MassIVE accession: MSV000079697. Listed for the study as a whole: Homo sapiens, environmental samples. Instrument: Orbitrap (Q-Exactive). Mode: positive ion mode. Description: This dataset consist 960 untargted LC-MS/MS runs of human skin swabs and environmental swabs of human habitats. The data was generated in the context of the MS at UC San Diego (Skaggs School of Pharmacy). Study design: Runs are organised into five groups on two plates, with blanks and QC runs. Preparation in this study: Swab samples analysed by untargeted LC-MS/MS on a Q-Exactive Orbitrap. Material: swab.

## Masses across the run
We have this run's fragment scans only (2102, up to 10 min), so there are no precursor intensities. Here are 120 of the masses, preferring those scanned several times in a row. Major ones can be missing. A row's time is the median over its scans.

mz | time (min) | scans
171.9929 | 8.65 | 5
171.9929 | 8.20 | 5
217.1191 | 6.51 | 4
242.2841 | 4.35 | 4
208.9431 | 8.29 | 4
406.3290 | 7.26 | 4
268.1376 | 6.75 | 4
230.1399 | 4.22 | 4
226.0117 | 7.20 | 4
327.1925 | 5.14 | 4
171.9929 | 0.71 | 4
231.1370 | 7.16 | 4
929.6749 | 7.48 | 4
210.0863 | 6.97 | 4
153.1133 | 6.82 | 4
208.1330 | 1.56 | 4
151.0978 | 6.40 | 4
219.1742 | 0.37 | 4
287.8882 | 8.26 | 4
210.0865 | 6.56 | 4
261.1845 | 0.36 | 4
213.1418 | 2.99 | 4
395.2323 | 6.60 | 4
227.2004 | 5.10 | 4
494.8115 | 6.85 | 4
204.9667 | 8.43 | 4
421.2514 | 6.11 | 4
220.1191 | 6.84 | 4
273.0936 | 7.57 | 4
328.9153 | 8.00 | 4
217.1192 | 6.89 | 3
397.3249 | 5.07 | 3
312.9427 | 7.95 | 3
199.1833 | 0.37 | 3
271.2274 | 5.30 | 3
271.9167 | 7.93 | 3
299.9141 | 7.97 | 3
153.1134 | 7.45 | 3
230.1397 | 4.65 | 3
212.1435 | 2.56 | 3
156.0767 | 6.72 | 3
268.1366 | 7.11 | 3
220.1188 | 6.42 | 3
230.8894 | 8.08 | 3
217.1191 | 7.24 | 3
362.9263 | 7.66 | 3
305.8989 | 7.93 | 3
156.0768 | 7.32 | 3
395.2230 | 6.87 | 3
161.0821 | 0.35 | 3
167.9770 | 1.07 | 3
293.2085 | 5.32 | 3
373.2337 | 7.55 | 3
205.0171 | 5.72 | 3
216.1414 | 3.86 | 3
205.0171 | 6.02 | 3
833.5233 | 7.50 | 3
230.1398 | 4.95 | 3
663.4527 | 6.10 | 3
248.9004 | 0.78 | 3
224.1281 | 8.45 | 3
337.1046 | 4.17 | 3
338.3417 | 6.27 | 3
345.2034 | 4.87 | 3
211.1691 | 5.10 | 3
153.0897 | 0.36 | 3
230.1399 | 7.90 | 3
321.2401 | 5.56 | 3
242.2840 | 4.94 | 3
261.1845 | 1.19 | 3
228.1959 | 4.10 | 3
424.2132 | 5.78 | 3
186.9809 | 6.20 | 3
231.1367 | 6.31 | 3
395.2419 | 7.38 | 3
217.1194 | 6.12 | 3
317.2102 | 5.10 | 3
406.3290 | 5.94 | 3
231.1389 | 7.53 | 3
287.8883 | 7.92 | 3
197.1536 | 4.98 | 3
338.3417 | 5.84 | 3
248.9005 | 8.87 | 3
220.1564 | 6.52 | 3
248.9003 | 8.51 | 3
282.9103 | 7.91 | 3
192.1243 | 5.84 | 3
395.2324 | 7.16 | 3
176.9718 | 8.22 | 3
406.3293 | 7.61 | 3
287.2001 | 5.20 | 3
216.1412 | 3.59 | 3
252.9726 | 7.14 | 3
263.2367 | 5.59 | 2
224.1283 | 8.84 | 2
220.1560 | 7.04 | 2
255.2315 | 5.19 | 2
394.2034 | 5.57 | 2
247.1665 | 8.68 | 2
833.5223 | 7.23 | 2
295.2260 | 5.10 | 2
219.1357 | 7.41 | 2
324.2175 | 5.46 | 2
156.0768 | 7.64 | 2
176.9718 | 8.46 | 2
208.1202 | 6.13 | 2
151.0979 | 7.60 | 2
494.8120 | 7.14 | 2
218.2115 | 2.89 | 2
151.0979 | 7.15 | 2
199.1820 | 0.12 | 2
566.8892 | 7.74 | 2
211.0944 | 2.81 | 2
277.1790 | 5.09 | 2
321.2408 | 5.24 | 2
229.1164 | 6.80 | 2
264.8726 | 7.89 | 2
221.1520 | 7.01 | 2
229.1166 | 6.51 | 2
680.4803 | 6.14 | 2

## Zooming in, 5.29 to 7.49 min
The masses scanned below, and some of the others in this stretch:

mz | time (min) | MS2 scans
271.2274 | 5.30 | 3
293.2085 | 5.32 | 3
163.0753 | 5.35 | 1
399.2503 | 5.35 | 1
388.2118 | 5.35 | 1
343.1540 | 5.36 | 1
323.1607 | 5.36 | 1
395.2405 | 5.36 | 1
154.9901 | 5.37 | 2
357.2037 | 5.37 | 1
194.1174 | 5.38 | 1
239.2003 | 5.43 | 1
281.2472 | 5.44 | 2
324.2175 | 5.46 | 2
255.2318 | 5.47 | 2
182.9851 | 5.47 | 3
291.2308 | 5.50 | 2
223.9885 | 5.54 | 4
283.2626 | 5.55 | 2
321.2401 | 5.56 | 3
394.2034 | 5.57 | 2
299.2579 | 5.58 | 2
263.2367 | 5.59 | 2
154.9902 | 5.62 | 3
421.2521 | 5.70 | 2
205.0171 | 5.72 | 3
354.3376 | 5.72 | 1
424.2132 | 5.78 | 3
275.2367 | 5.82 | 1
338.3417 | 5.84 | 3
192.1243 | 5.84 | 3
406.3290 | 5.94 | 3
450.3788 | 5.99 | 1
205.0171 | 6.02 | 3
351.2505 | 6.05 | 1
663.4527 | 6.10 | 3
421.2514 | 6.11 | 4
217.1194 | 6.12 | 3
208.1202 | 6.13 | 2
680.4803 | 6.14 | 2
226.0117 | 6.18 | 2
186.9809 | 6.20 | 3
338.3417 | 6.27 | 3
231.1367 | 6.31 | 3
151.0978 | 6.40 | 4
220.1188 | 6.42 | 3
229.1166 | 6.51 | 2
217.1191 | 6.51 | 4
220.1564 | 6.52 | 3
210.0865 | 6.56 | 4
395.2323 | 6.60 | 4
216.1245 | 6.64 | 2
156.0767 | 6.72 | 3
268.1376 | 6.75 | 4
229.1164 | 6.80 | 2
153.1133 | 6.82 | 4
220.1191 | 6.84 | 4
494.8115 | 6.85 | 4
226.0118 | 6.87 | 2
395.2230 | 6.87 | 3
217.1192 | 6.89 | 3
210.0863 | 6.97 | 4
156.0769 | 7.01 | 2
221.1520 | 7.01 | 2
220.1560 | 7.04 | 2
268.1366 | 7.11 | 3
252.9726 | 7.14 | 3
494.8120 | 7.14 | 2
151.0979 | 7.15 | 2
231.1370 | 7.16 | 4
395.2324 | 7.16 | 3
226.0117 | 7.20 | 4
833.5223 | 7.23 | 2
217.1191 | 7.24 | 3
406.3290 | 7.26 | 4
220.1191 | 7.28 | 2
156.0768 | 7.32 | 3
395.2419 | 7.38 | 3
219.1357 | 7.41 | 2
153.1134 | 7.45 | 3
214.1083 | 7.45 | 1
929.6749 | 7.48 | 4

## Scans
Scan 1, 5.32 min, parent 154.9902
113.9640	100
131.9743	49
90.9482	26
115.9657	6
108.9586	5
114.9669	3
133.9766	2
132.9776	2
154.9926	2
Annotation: Likely inorganic or metal-containing ion. Confidence 0.80.

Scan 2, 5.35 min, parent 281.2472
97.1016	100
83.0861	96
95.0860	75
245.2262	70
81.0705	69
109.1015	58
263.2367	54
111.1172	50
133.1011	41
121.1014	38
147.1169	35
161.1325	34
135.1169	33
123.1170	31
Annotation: The ion is C18H33O2+. Confidence 1.00.
Peak formulas, by exact mass:
  m/z 81.0705 C6H9+
  m/z 83.0861 C6H11+
  m/z 95.0860 C7H11+
  m/z 97.1016 C7H13+
  m/z 109.1015 C8H13+
  m/z 111.1172 C8H15+
  m/z 121.1014 C9H13+
  m/z 123.1170 C9H15+
  m/z 133.1011 C10H13+
  m/z 135.1169 C10H15+
  m/z 147.1169 C11H15+
  m/z 245.2262 C18H29+ loss of 2 H2O
  m/z 263.2367 C18H31O+ loss of H2O

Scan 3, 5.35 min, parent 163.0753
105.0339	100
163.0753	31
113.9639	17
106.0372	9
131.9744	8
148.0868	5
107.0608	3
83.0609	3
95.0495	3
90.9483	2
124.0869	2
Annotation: The ion is C10H11O2+. May be an in-source fragment. Confidence 0.99.
Peak formulas, by exact mass:
  m/z 105.0339 C7H5O+ loss of C3H6O
  m/z 163.0753 precursor

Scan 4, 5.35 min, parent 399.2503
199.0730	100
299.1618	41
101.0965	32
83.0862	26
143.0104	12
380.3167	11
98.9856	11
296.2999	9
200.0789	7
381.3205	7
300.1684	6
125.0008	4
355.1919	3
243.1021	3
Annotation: [M+H]+ of C18H39O7P, probably Tri(butoxyethyl)phosphate, CCCCOCCOP(=O)(OCCOCCCC)OCCOCCCC. Confidence 0.88.
Peak formulas, by exact mass:
  m/z 83.0862 C6H11+
  m/z 101.0965 C6H13O+
  m/z 125.0008 C2H6O4P+
  m/z 143.0104 C2H8O5P+
  m/z 199.0730 C6H16O5P+
  m/z 299.1618 C12H28O6P+
Structure candidates for C18H39O7P [M+H]+, most likely first:
  0.88 Tri(butoxyethyl)phosphate, CCCCOCCOP(=O)(OCCOCCCC)OCCOCCCC
  0.12 none of these

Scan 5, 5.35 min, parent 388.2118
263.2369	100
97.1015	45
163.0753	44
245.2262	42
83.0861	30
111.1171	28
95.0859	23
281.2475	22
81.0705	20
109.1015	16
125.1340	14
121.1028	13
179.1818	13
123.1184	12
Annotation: The ion is C22H30NO5+. A better scan would help confirm this.

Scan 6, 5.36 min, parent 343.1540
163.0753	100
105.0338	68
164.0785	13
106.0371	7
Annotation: [M+H]+ of C20H22O5; best candidate, uncertain: Di(propylene glycol) dibenzoate, CC(COCC(C)OC(=O)c1ccccc1)OC(=O)c1ccccc1. Confidence 0.61.
Peak formulas, by exact mass:
  m/z 105.0338 C7H5O+
  m/z 163.0753 C10H11O2+
Structure candidates for C20H22O5 [M+H]+, most likely first:
  0.61 Di(propylene glycol) dibenzoate, CC(COCC(C)OC(=O)c1ccccc1)OC(=O)c1ccccc1
  0.11 2-(2-benzoyloxypropoxy)propyl benzoate, CC(COC(=O)c1ccccc1)OCC(C)OC(=O)c1ccccc1
  0.10 3-(3-benzoyloxypropoxy)propyl benzoate, O=C(OCCCOCCCOC(=O)c1ccccc1)c1ccccc1
  0.09 2-(1-benzoyloxypropan-2-yloxy)propyl benzoate, CC(COC(=O)c1ccccc1)OC(C)COC(=O)c1ccccc1
  0.09 none of these

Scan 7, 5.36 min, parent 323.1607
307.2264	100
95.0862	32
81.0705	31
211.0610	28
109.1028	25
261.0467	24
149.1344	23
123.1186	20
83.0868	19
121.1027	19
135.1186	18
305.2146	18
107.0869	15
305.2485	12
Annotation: Fragments with one fitting formula: 95.0862 C7H11+, 81.0705 C6H9+. No formula scored well. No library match.

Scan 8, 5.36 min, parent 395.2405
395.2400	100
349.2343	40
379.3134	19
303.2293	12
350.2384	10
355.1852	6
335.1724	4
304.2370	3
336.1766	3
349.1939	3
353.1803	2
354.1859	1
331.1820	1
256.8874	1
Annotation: Likely formula C20H36O6 ([M+Na]+, ion C20H36NaO6+). A better scan would help confirm this. Confidence 0.71.
Peak formulas, by exact mass:
  m/z 303.2293 C18H32NaO2+ loss of C2H4O4
  m/z 349.2343 C19H34NaO4+ loss of CH2O2
  m/z 395.2400 precursor

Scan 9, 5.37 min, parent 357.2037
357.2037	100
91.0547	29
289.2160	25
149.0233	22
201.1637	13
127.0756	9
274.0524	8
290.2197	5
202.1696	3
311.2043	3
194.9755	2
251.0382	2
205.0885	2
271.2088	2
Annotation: Tentative composition C20H30NaO4+. Another ion of the same compound would help confirm this. Confidence 0.90.
Peak formulas, by exact mass:
  m/z 91.0547 C7H7+
  m/z 127.0756 C7H11O2+
  m/z 149.0233 C8H5O3+
  m/z 201.1637 C15H21+
  m/z 289.2160 C19H29O2+ loss of CHNaO2
  m/z 357.2037 precursor

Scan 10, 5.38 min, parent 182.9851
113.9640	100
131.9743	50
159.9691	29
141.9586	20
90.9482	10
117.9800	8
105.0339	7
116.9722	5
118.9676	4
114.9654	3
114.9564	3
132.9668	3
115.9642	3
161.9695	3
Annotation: Likely inorganic or metal-containing ion. Confidence 0.80.

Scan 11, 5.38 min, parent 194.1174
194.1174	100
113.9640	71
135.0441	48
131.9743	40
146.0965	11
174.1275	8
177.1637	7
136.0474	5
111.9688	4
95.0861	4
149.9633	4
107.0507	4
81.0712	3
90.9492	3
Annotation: The ion is C11H16NO2+. A better scan would help confirm this.

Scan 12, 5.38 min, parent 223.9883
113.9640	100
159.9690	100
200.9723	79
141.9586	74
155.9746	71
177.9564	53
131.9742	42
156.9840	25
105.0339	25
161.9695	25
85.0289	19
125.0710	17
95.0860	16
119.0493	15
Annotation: Likely inorganic or metal-containing ion. Confidence 0.80.

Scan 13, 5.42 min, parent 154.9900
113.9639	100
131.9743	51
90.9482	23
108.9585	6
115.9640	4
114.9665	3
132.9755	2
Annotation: Likely inorganic or metal-containing ion. Confidence 0.80.

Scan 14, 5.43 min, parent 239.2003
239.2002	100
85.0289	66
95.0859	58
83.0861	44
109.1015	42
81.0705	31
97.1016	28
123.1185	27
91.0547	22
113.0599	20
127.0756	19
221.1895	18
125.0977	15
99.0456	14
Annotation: The ion is C15H27O2+. Confidence 0.99.
Peak formulas, by exact mass:
  m/z 81.0705 C6H9+
  m/z 83.0861 C6H11+
  m/z 85.0289 C4H5O2+
  m/z 91.0547 C7H7+
  m/z 95.0859 C7H11+
  m/z 97.1016 C7H13+
  m/z 109.1015 C8H13+
  m/z 113.0599 C6H9O2+
  m/z 127.0756 C7H11O2+
  m/z 221.1895 C15H25O+ loss of H2O
  m/z 239.2002 precursor

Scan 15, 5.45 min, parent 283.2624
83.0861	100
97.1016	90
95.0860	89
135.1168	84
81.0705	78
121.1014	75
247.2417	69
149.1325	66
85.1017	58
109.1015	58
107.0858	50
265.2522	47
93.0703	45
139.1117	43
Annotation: The ion is C18H35O2+. Confidence 1.00.
Peak formulas, by exact mass:
  m/z 81.0705 C6H9+
  m/z 83.0861 C6H11+
  m/z 85.1017 C6H13+
  m/z 93.0703 C7H9+
  m/z 95.0860 C7H11+
  m/z 97.1016 C7H13+
  m/z 107.0858 C8H11+
  m/z 109.1015 C8H13+
  m/z 121.1014 C9H13+
  m/z 135.1168 C10H15+
  m/z 139.1117 C9H15O+
  m/z 149.1325 C11H17+
  m/z 247.2417 C18H31+ loss of 2 H2O
  m/z 265.2522 C18H33O+ loss of H2O

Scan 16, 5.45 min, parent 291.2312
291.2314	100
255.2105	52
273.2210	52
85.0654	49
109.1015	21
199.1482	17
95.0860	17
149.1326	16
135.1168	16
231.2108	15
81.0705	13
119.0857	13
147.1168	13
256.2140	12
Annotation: Likely formula C19H30O2 ([M+H]+, ion C19H31O2+). Confidence 0.77.
Peak formulas, by exact mass:
  m/z 81.0705 C6H9+
  m/z 85.0654 C5H9O+
  m/z 95.0860 C7H11+
  m/z 109.1015 C8H13+
  m/z 119.0857 C9H11+
  m/z 135.1168 C10H15+
  m/z 147.1168 C11H15+
  m/z 149.1326 C11H17+
  m/z 231.2108 C17H27+ loss of C2H4O2
  m/z 255.2105 C19H27+ loss of 2 H2O
  m/z 273.2210 C19H29O+ loss of H2O
  m/z 291.2314 precursor

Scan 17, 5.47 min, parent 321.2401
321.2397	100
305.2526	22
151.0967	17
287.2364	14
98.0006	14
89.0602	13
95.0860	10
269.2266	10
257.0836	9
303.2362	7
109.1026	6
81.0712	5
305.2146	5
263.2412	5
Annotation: Likely formula C18H34O3 ([M+Na]+, ion C18H34NaO3+).

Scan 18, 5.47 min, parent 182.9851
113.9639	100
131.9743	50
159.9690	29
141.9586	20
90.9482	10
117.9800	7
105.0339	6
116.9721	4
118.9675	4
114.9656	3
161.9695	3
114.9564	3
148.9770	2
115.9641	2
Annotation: Likely inorganic or metal-containing ion. Confidence 0.80.

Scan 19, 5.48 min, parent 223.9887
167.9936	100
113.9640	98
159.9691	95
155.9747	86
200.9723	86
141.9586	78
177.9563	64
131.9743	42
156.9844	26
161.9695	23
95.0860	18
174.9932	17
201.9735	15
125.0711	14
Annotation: Likely inorganic or metal-containing ion. Confidence 0.80.

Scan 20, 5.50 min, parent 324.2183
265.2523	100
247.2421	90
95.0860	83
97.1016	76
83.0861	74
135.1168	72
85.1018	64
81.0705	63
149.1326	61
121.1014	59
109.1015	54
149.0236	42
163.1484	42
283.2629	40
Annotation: Likely formula C18H26O4 ([M+NH4]+, ion C18H30NO4+). Confidence 0.92.
Peak formulas, by exact mass:
  m/z 81.0705 C6H9+
  m/z 83.0861 C6H11+
  m/z 85.1018 C6H13+
  m/z 95.0860 C7H11+
  m/z 97.1016 C7H13+
  m/z 109.1015 C8H13+
  m/z 121.1014 C9H13+
  m/z 135.1168 C10H15+
  m/z 149.0236 C8H5O3+
  m/z 149.1326 C11H17+
  m/z 163.1484 C12H19+

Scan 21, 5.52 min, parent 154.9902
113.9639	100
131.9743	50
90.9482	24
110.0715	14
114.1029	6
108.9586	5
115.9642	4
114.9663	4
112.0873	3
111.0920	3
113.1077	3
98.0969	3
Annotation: Likely inorganic or metal-containing ion. Confidence 0.80.

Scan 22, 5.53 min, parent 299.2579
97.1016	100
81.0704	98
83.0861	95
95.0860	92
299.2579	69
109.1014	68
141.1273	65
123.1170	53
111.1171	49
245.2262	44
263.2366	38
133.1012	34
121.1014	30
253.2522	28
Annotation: Comes out with scan 17, and together they fit one molecule, C18H34O3, as [M+Na]+ there and [M+H]+ here. That would make the ion C18H35O3+.
Peak formulas, by exact mass:
  m/z 81.0704 C6H9+
  m/z 83.0861 C6H11+
  m/z 95.0860 C7H11+
  m/z 97.1016 C7H13+
  m/z 109.1014 C8H13+
  m/z 111.1171 C8H15+
  m/z 121.1014 C9H13+
  m/z 123.1170 C9H15+
  m/z 133.1012 C10H13+
  m/z 141.1273 C9H17O+
  m/z 245.2262 C18H29+ loss of 3 H2O
  m/z 263.2366 C18H31O+ loss of 2 H2O
  m/z 299.2579 precursor

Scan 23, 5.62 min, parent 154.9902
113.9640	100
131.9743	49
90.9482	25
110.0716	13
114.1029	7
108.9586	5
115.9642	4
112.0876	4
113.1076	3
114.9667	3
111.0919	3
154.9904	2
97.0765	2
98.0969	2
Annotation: Likely inorganic or metal-containing ion. Confidence 0.80.

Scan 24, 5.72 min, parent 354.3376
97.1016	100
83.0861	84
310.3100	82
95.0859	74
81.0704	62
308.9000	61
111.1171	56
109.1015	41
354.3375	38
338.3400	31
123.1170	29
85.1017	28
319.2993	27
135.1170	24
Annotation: Formula C22H43NO2 ([M+H]+), rings plus double bonds: 2. No structure assigned.
Peak formulas, by exact mass:
  m/z 81.0704 C6H9+
  m/z 83.0861 C6H11+
  m/z 85.1017 C6H13+
  m/z 95.0859 C7H11+
  m/z 97.1016 C7H13+
  m/z 109.1015 C8H13+
  m/z 111.1171 C8H15+
  m/z 123.1170 C9H15+
  m/z 135.1170 C10H15+
  m/z 310.3100 C20H40NO+ loss of C2H4O
  m/z 319.2993 C22H39O+ loss of H2O + NH3
  m/z 354.3375 precursor

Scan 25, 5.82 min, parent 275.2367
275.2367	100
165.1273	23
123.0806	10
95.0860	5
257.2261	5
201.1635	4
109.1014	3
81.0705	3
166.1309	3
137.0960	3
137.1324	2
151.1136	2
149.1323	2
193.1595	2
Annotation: Likely formula C19H30O ([M+H]+, ion C19H31O+). Confidence 0.97.
Peak formulas, by exact mass:
  m/z 81.0705 C6H9+
  m/z 95.0860 C7H11+
  m/z 109.1014 C8H13+
  m/z 123.0806 C8H11O+
  m/z 137.0960 C9H13O+
  m/z 137.1324 C10H17+
  m/z 149.1323 C11H17+
  m/z 165.1273 C11H17O+
  m/z 193.1595 C13H21O+ loss of C6H10
  m/z 201.1635 C15H21+ loss of C4H10O
  m/z 257.2261 C19H29+ loss of H2O
  m/z 275.2367 precursor
Structure candidates for C19H30O [M+H]+, most likely first:
  0.11 CC1(C)CCCC2(C)C1CCC1CC3CC12CCC3=O
  0.04 CC1=CC(=O)C2CCC3C(C)(C)CCCC3(C)C2CC1
  0.85 none of these

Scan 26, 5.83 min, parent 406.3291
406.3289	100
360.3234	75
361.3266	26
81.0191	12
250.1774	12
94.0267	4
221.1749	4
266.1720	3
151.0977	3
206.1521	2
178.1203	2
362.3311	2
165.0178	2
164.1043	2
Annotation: Likely formula C23H45NO3 ([M+Na]+, ion C23H45NNaO3+). Another ion of the same compound would help confirm this. Confidence 0.91.
Peak formulas, by exact mass:
  m/z 94.0267 C3H5NNaO+
  m/z 250.1774 C13H25NNaO2+
  m/z 266.1720 C13H25NNaO3+
  m/z 360.3234 C22H43NNaO+ loss of CH2O2
  m/z 406.3289 precursor

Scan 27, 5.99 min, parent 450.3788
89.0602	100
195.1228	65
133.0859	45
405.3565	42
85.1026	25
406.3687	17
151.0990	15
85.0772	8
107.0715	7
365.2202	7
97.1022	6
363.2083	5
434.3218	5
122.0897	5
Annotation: Likely formula C24H48O6 ([M+NH4]+, ion C24H52NO6+). Confidence 0.94.
Peak formulas, by exact mass:
  m/z 97.1022 C7H13+
  m/z 151.0990 C9H13NO+•
  m/z 195.1228 C8H19O5+
  m/z 405.3565 C23H49O5+ loss of CH3NO

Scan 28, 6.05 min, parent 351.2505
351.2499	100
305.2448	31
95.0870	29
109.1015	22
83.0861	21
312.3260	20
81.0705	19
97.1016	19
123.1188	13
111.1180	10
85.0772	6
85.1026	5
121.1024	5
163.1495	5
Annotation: The ion is C19H36NaO4+. Another ion of the same compound would help confirm this. Confidence 0.95.
Peak formulas, by exact mass:
  m/z 81.0705 C6H9+
  m/z 83.0861 C6H11+
  m/z 97.1016 C7H13+
  m/z 109.1015 C8H13+
  m/z 111.1180 C8H15+
  m/z 305.2448 C18H34NaO2+ loss of CH2O2
  m/z 351.2499 precursor

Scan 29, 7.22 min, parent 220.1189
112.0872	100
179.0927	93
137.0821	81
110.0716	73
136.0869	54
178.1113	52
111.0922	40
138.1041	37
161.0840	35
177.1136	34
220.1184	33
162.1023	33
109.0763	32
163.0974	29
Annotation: Tentative composition C10H14N5O+. Confidence 0.69.
Peak formulas, by exact mass:
  m/z 109.0763 C6H9N2+
  m/z 110.0716 C5H8N3+
  m/z 111.0922 C6H11N2+
  m/z 112.0872 C5H10N3+
  m/z 136.0869 C7H10N3+ loss of C3H4N2O
  m/z 137.0821 C6H9N4+ loss of C4H5NO
  m/z 162.1023 C9H12N3+ loss of CH2N2O
  m/z 163.0974 C8H11N4+ loss of C2H3NO
  m/z 179.0927 C8H11N4O+ loss of C2H3N
  m/z 220.1184 precursor

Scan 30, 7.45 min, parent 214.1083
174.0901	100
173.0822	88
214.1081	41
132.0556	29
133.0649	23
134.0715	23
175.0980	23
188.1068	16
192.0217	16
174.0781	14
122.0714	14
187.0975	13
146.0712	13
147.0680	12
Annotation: The ion is C11H12N5+. Confidence 0.96.
Peak formulas, by exact mass:
  m/z 122.0714 C6H8N3+ loss of C5H4N2
  m/z 132.0556 C7H6N3+ loss of C4H6N2
  m/z 134.0715 C7H8N3+ loss of C4H4N2
  m/z 146.0712 C8H8N3+ loss of C3H4N2
  m/z 173.0822 C9H9N4+ loss of C2H3N
  m/z 174.0781 C8H8N5+ loss of C3H4
  m/z 174.0901 C9H10N4+•
  m/z 175.0980 C9H11N4+ loss of C2HN
  m/z 187.0975 C10H11N4+ loss of HCN
  m/z 188.1068 C10H12N4+•
  m/z 214.1081 precursor

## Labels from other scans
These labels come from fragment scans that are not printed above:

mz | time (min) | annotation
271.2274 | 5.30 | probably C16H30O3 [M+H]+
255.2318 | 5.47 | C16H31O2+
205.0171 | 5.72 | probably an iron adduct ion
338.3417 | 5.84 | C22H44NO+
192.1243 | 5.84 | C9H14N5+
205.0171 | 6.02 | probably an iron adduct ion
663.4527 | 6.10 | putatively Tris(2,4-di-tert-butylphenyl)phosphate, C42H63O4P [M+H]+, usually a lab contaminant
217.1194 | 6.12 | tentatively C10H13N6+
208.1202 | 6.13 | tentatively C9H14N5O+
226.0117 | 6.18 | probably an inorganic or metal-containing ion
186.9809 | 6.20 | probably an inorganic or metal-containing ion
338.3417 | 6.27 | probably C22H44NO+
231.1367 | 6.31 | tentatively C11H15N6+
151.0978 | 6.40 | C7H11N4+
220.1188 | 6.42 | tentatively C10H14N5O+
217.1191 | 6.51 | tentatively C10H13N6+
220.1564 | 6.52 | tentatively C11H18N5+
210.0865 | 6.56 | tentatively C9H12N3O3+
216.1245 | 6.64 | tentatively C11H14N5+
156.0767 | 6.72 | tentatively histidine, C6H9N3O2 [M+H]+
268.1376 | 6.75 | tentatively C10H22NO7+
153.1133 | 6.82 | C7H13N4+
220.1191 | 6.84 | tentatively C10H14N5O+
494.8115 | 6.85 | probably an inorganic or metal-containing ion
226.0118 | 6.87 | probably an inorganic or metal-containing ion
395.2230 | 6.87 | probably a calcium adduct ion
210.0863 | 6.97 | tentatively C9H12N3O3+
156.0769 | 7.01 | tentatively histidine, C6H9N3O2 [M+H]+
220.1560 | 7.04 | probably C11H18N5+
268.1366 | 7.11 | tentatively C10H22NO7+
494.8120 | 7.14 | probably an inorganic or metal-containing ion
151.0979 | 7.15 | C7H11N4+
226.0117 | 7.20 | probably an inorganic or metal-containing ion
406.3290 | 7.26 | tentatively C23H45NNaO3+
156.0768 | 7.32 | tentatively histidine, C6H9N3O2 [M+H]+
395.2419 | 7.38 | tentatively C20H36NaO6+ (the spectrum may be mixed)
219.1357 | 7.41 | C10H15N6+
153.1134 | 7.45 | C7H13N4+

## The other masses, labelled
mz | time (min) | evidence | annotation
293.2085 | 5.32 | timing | probably [M+Na]+ of the molecule that gives 271.2274 (C16H30O3)
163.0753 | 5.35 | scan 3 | C10H11O2+
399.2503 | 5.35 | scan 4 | likely Tri(butoxyethyl)phosphate, C18H39O7P [M+H]+, usually a lab contaminant
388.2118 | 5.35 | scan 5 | probably C22H30NO5+
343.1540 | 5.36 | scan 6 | tentatively Di(propylene glycol) dibenzoate, C20H22O5 [M+H]+, usually a lab contaminant
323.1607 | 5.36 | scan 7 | not assigned
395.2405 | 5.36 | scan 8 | probably C20H36O6 [M+Na]+
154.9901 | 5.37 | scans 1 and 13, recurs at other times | probably an inorganic or metal-containing ion (perhaps background, or a peak's tail)
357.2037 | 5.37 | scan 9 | tentatively C20H30NaO4+
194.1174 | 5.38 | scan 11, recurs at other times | probably C11H16NO2+ (perhaps background, or a peak's tail)
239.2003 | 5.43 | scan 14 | C15H27O2+
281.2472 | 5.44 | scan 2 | C18H33O2+
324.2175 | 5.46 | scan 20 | probably C18H26O4 [M+NH4]+
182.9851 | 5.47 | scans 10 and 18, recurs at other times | probably an inorganic or metal-containing ion (perhaps background, or a peak's tail)
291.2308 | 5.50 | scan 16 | probably C19H30O2 [M+H]+
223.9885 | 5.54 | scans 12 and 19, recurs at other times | probably an inorganic or metal-containing ion (perhaps background, or a peak's tail)
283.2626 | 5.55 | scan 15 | C18H35O2+
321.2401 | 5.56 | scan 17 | probably C18H34O3 [M+Na]+
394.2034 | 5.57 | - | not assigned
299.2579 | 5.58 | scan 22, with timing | probably [M+H]+ of the molecule that gives 321.2401 (C18H34O3)
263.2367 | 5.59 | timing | probably [M+H-2H2O]+ of the molecule that gives 321.2401 (C18H34O3)
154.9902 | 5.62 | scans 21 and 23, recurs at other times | probably an inorganic or metal-containing ion (perhaps background, or a peak's tail)
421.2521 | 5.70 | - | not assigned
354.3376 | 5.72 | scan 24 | probably C22H43NO2 [M+H]+
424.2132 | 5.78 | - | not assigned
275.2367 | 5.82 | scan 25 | probably C19H30O [M+H]+
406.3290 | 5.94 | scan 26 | probably C23H45NO3 [M+Na]+
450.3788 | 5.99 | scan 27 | probably C24H48O6 [M+NH4]+
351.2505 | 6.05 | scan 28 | probably C19H36NaO4+
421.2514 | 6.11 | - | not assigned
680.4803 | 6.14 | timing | probably [M+NH4]+ of the molecule that gives 663.4527 (putatively Tris(2,4-di-tert-butylphenyl)phosphate), usually a lab contaminant
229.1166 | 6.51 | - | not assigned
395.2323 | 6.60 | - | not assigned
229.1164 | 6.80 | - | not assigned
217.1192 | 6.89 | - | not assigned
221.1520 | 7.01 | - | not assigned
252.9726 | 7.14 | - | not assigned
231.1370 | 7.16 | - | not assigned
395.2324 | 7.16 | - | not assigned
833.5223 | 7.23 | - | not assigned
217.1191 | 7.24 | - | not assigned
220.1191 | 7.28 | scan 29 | tentatively C10H14N5O+
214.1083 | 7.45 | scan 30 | C11H12N5+
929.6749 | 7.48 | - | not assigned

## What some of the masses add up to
- At 5.30 min, 2 masses probably come from one molecule, C16H30O3: 271.2274 [M+H]+ and 293.2085 [M+Na]+.
- At 5.56 min, 3 masses probably come from one molecule, C18H34O3: 321.2401 [M+Na]+, 299.2579 [M+H]+ and 263.2367 [M+H-2H2O]+.
- At 6.10 min, 2 masses probably come from one molecule, putatively Tris(2,4-di-tert-butylphenyl)phosphate (C42H63O4P), usually a lab contaminant: 663.4527 [M+H]+ and 680.4803 [M+NH4]+.